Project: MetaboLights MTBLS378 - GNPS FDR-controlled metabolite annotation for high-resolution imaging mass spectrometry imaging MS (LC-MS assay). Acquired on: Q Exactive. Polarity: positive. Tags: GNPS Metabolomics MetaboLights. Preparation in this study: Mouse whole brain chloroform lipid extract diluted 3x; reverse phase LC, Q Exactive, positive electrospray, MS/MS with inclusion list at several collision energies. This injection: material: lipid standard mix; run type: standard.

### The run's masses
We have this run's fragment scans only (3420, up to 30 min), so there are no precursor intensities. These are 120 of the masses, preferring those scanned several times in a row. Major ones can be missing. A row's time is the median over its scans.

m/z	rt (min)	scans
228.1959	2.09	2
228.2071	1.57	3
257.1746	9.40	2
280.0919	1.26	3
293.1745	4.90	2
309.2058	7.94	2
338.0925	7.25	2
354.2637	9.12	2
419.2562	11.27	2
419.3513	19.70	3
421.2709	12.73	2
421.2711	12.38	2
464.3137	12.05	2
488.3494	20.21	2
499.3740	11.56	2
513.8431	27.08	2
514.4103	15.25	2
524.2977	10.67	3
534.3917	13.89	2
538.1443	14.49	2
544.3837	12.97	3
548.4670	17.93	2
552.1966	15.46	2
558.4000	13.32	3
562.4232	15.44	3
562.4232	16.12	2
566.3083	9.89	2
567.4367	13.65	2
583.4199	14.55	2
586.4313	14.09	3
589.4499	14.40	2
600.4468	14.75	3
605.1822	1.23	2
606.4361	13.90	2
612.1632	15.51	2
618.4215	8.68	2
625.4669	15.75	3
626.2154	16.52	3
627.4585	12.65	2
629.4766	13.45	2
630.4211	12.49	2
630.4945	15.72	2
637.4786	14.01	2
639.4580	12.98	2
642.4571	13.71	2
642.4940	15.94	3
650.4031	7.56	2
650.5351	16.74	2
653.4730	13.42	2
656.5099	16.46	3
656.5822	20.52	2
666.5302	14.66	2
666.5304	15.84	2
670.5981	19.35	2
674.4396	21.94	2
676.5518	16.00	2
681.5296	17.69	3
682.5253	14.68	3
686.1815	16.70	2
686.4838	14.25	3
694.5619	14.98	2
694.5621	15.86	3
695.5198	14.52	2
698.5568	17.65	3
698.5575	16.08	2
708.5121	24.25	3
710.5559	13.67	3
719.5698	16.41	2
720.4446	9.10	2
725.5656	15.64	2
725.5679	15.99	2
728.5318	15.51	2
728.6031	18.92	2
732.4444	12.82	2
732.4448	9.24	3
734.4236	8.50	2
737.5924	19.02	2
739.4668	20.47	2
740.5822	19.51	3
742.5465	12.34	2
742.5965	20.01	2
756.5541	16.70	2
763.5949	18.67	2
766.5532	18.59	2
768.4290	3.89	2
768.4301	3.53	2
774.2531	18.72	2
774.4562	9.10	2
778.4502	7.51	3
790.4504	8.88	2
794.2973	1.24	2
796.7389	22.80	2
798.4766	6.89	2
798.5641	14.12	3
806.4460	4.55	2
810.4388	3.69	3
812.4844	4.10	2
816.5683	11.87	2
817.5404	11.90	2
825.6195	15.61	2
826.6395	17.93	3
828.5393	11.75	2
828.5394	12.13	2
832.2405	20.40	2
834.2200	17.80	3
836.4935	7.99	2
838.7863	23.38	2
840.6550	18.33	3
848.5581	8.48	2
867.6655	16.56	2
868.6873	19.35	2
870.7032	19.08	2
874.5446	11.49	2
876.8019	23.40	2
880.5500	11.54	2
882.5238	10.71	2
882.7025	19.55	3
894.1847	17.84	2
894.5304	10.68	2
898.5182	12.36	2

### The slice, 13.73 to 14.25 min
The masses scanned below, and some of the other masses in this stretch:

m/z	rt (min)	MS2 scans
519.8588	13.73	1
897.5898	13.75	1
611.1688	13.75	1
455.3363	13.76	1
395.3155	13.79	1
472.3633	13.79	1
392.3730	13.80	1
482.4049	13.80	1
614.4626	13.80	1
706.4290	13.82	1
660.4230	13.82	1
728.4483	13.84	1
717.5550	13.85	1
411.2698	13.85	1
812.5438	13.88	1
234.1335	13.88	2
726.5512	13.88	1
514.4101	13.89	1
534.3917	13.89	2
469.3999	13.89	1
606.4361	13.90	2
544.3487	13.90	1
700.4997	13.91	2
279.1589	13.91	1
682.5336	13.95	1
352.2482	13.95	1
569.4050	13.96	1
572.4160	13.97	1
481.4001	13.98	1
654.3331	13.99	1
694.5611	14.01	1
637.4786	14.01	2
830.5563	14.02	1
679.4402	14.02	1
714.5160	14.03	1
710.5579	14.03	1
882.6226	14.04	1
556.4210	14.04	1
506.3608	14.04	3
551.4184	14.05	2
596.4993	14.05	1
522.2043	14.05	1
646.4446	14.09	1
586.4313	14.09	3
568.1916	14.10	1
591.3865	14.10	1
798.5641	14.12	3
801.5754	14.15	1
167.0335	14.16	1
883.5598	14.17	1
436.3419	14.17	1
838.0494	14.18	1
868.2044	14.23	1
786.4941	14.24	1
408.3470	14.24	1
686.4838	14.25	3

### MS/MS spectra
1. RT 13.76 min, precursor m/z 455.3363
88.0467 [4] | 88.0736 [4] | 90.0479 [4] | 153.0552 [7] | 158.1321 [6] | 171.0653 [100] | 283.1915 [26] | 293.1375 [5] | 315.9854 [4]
Best ion formula, uncertain: C24H48NaO6+. (p = 0.69).
Peaks: 153.0552 = C8H9O3+ | 171.0653 = C8H11O4+

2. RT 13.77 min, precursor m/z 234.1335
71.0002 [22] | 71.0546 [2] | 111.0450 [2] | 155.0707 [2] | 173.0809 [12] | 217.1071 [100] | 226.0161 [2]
The ion is C10H20NO5+. (p = 1.00).
Peaks: 173.0809 = C8H13O4+ loss of C2H7NO | 217.1071 = C10H17O5+ loss of NH3

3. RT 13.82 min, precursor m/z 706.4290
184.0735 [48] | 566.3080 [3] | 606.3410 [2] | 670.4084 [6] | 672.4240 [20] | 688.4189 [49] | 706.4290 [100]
Best ion formula, uncertain: C35H65NO11P+.
Peaks: 566.3080 = C26H49NO10P+ | 670.4084 = C35H61NO9P+ loss of 2 H2O | 688.4189 = C35H63NO10P+ loss of H2O | 706.4290 = C35H65NO11P+ precursor

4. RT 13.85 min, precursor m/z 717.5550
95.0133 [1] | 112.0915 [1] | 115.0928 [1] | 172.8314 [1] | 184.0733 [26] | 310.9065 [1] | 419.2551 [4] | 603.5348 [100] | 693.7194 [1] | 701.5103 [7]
Formula candidates: C40H77O10+, score 0.50. The first would be C40H76O10 as [M+H]+.

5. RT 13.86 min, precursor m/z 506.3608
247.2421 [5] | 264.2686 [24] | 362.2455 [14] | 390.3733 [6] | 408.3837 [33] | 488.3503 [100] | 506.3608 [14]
Ion C26H53NO6P+, likely [M+H]+ of C26H52NO6P; structure open. (p = 0.83). Class: Sphingolipids.
Peaks: 247.2421 = C18H31+ | 264.2686 = C18H34N+ | 362.2455 = C18H37NO4P+ | 408.3837 = C26H50NO2+ loss of H3PO4 | 488.3503 = C26H51NO5P+ loss of H2O | 506.3608 = C26H53NO6P+ precursor

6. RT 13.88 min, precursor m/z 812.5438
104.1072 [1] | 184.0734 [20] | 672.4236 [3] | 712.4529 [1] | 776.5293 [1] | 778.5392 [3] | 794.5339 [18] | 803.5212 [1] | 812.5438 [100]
Best ion formula, uncertain: C44H79NO10P+. This scan alone may not settle the call. (p = 0.70).
Peaks: 672.4236 = C35H63NO9P+ | 794.5339 = C44H77NO9P+ loss of H2O | 812.5438 = C44H79NO10P+ precursor

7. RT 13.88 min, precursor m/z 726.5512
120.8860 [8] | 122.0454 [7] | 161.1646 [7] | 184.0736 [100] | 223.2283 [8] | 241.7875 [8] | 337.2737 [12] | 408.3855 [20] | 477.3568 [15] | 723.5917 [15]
Small ions: 161.1646 C8H21N2O+. Formula candidates: C39H77NNaO9+, score 0.14.

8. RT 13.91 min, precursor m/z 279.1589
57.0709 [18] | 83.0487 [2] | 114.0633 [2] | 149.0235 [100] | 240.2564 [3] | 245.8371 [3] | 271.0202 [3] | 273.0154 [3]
Ion C16H23O4+, likely [M+H]+ of C16H22O4; structure open. (p = 0.78). Class: Benzene and substituted derivatives. This scan alone may not settle the call.
Structure candidates for C16H22O4 [M+H]+, most likely first: Dibutyl phthalate, CCCCOC(=O)c1ccccc1C(=O)OCCCC, p=39% | Diisobutyl phthalate, CC(C)COC(=O)c1ccccc1C(=O)OCC(C)C, p=8% | MEHP, CCCCC(CC)COC(=O)c1ccccc1C(=O)O, p=4% | Octyl hydrogen phthalate, CCCCCCCCOC(=O)c1ccccc1C(=O)O, p=3% | something else, p=46%
Peaks: 57.0709 = C4H9+ | 149.0235 = C8H5O3+

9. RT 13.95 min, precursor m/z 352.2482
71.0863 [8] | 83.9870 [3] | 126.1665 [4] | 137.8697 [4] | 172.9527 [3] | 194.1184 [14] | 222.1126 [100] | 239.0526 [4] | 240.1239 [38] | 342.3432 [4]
Best ion formula, uncertain: C20H34NO4+. (p = 0.63).
Peaks: 71.0863 = C5H11+ | 194.1184 = C11H16NO2+ | 222.1126 = C12H16NO3+ | 240.1239 = C12H18NO4+

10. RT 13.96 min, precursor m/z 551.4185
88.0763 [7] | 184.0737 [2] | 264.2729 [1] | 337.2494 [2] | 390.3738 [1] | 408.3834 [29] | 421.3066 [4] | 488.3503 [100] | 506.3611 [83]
Best ion formula, uncertain: C28H60N2O6P+. This scan alone may not settle the call. (p = 0.56).
Peaks: 88.0763 = C4H10NO+ | 408.3834 = C26H50NO2+ | 488.3503 = C26H51NO5P+ | 506.3611 = C26H53NO6P+ loss of C2H7N

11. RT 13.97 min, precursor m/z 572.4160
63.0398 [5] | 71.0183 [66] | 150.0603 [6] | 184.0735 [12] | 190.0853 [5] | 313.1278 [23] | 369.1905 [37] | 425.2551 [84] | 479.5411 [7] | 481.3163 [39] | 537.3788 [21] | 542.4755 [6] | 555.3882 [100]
Losses from the precursor: NH3 to 555.3882, H2O + NH3 to 537.3788.

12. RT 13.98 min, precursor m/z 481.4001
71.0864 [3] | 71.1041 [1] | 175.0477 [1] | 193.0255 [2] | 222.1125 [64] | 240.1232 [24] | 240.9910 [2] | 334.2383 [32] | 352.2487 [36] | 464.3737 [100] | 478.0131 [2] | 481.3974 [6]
Ion C28H53N2O4+, likely [M+NH4]+ of C28H49NO4; structure open. (p = 0.82). Class: Fatty Acyls.
Peaks: 222.1125 = C12H16NO3+ | 240.1232 = C12H18NO4+ | 352.2487 = C20H34NO4+ | 464.3737 = C28H50NO4+ loss of NH3 | 481.3974 = C28H53N2O4+ precursor

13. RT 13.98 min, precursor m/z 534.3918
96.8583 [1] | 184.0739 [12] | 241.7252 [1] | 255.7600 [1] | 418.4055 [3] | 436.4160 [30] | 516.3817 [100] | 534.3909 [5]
Tentatively the lipid CerP 28:1;O2 (C28H56NO6P, [M+H]+). This scan alone may not settle the call. (p = 0.57).
Peaks: 436.4160 = C28H54NO2+ loss of H3PO4 | 516.3817 = C28H55NO5P+ loss of H2O | 534.3909 = C28H57NO6P+ precursor

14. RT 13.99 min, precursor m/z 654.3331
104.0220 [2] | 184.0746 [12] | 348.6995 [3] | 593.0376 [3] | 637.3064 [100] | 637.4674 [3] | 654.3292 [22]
Ion C33H54NO8P2+, likely [M+NH4]+ of C33H50O8P2; structure open. This scan alone may not settle the call. (p = 0.72).
Structure candidates for C33H50O8P2 [M+NH4]+, most likely first: CC(C)(C)c1ccc(OP2(=O)OCC3(CO2)COP(=O)(Oc2ccc(C(C)(C)C)cc2C(C)(C)C)OC3)c(C(C)(C)C)c1, p=32% | CC(C)(C)c1cccc(C(C)(C)C)c1OP1(=O)OCC2(CO1)COP(=O)(Oc1c(C(C)(C)C)cccc1C(C)(C)C)OC2 (in silico), p=4% | something else, p=64%
Peaks: 637.3064 = C33H51O8P2+ loss of NH3 | 654.3292 = C33H54NO8P2+ precursor

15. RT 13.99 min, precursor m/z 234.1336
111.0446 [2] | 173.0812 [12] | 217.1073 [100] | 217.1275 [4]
Lactone G (AA-DEG), O=C1CCCCC(=O)OCCOCCO1 or a close isomer (C10H16O5, [M+NH4]+). (p = 0.94).
Structure candidates for C10H16O5 [M+NH4]+, most likely first: Lactone G (AA-DEG), O=C1CCCCC(=O)OCCOCCO1, p=46% | something else, p=54%
Peaks: 173.0812 = C8H13O4+ loss of C2H7NO | 217.1073 = C10H17O5+ loss of NH3

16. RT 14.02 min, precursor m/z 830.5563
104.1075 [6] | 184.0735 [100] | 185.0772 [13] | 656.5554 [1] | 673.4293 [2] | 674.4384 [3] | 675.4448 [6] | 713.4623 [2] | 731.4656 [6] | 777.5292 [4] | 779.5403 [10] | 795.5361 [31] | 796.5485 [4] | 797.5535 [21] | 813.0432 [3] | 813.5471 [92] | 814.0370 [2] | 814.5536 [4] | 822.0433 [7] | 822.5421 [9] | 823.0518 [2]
Best ion formula, uncertain: C44H81NO11P+.

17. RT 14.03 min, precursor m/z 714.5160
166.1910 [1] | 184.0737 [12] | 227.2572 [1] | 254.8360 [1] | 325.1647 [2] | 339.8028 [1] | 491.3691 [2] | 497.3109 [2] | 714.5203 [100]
Formula candidates: C37H73NNaO10+, score 0.11.

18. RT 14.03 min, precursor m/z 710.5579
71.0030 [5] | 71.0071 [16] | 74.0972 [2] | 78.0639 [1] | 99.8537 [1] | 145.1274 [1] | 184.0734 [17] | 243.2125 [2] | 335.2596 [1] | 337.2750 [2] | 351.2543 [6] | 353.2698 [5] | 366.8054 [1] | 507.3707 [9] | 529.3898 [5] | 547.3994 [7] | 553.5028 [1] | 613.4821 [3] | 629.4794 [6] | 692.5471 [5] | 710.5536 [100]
Losses from the precursor: H2O to 692.5471. Small ions: 74.0972 C4H12N+.

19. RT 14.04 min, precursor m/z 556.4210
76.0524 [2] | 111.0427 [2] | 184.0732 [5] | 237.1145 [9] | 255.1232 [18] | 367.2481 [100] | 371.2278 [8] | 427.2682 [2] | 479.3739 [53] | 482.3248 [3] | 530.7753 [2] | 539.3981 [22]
Best ion formula, uncertain: C31H58NO7+. This scan alone may not settle the call. (p = 0.69).
Peaks: 255.1232 = C13H19O5+ | 367.2481 = C21H35O5+ | 479.3739 = C29H51O5+ loss of C2H7NO2

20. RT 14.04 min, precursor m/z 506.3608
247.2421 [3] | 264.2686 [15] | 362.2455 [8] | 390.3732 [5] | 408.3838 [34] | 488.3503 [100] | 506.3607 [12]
Ion C26H53NO6P+, likely [M+H]+ of C26H52NO6P; structure open. (p = 0.84). Class: Sphingolipids.
Peaks: 264.2686 = C18H34N+ | 362.2455 = C18H37NO4P+ | 408.3838 = C26H50NO2+ loss of H3PO4 | 488.3503 = C26H51NO5P+ loss of H2O | 506.3607 = C26H53NO6P+ precursor

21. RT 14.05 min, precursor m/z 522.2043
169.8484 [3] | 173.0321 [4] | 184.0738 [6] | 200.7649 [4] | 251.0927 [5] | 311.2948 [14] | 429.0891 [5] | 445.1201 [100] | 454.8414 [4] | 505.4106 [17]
Reads as siloxane background ion. This scan alone may not settle the call. (p = 0.91)

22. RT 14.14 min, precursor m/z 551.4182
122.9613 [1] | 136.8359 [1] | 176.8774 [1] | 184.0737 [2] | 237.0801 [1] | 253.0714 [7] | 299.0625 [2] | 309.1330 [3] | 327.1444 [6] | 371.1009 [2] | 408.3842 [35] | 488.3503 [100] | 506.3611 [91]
Best ion formula, uncertain: C28H60N2O6P+. This scan alone may not settle the call. (p = 0.54).
Peaks: 408.3842 = C26H50NO2+ | 488.3503 = C26H51NO5P+ | 506.3611 = C26H53NO6P+ loss of C2H7N

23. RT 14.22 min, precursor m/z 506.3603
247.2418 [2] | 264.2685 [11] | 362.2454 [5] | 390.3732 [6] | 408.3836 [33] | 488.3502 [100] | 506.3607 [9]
Ion C26H53NO6P+, likely [M+H]+ of C26H52NO6P; structure open. (p = 0.84). Class: Sphingolipids.
Peaks: 264.2685 = C18H34N+ | 362.2454 = C18H37NO4P+ | 408.3836 = C26H50NO2+ loss of H3PO4 | 488.3502 = C26H51NO5P+ loss of H2O | 506.3607 = C26H53NO6P+ precursor

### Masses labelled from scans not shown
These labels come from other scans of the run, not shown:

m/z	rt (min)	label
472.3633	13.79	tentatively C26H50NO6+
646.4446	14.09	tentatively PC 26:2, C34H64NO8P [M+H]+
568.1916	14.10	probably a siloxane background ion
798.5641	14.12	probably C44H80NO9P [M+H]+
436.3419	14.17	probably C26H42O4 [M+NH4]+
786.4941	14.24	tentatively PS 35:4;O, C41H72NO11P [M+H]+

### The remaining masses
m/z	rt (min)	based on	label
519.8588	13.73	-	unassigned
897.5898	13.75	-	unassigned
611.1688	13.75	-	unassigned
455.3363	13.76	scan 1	tentatively C24H48NaO6+
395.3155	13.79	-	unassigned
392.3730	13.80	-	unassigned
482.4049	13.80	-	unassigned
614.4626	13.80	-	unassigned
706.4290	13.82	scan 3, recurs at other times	tentatively C35H65NO11P+ (perhaps background, or a peak's tail)
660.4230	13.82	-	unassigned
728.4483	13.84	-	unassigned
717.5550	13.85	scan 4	unassigned
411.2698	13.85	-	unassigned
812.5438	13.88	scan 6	tentatively C44H79NO10P+
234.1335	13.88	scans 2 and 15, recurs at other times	Lactone G (AA-DEG) or an isomer, C10H16O5 [M+NH4]+, usually a lab contaminant (perhaps background, or a peak's tail)
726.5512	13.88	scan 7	unassigned
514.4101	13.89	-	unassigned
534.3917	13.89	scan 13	tentatively CerP 28:1;O2, C28H56NO6P [M+H]+
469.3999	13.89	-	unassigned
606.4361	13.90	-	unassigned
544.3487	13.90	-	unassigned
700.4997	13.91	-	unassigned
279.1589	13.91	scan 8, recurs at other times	probably C16H22O4 [M+H]+ (perhaps background, or a peak's tail)
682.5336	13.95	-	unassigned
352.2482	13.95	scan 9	tentatively C20H34NO4+
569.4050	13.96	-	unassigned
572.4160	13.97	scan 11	unassigned
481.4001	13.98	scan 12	probably C28H49NO4 [M+NH4]+
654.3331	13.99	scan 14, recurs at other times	probably C33H50O8P2 [M+NH4]+ (perhaps background, or a peak's tail)
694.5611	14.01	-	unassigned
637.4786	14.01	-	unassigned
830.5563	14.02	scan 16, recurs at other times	tentatively C44H81NO11P+ (perhaps background, or a peak's tail)
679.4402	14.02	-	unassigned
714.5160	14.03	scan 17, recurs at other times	unassigned (perhaps background, or a peak's tail)
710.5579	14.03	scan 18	unassigned
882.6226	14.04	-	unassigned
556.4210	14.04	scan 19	tentatively C31H58NO7+
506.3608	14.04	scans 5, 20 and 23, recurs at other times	probably C26H52NO6P [M+H]+ (perhaps background, or a peak's tail)
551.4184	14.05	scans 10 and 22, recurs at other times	tentatively C28H60N2O6P+ (perhaps background, or a peak's tail)
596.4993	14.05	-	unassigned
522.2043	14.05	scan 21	probably a siloxane background ion
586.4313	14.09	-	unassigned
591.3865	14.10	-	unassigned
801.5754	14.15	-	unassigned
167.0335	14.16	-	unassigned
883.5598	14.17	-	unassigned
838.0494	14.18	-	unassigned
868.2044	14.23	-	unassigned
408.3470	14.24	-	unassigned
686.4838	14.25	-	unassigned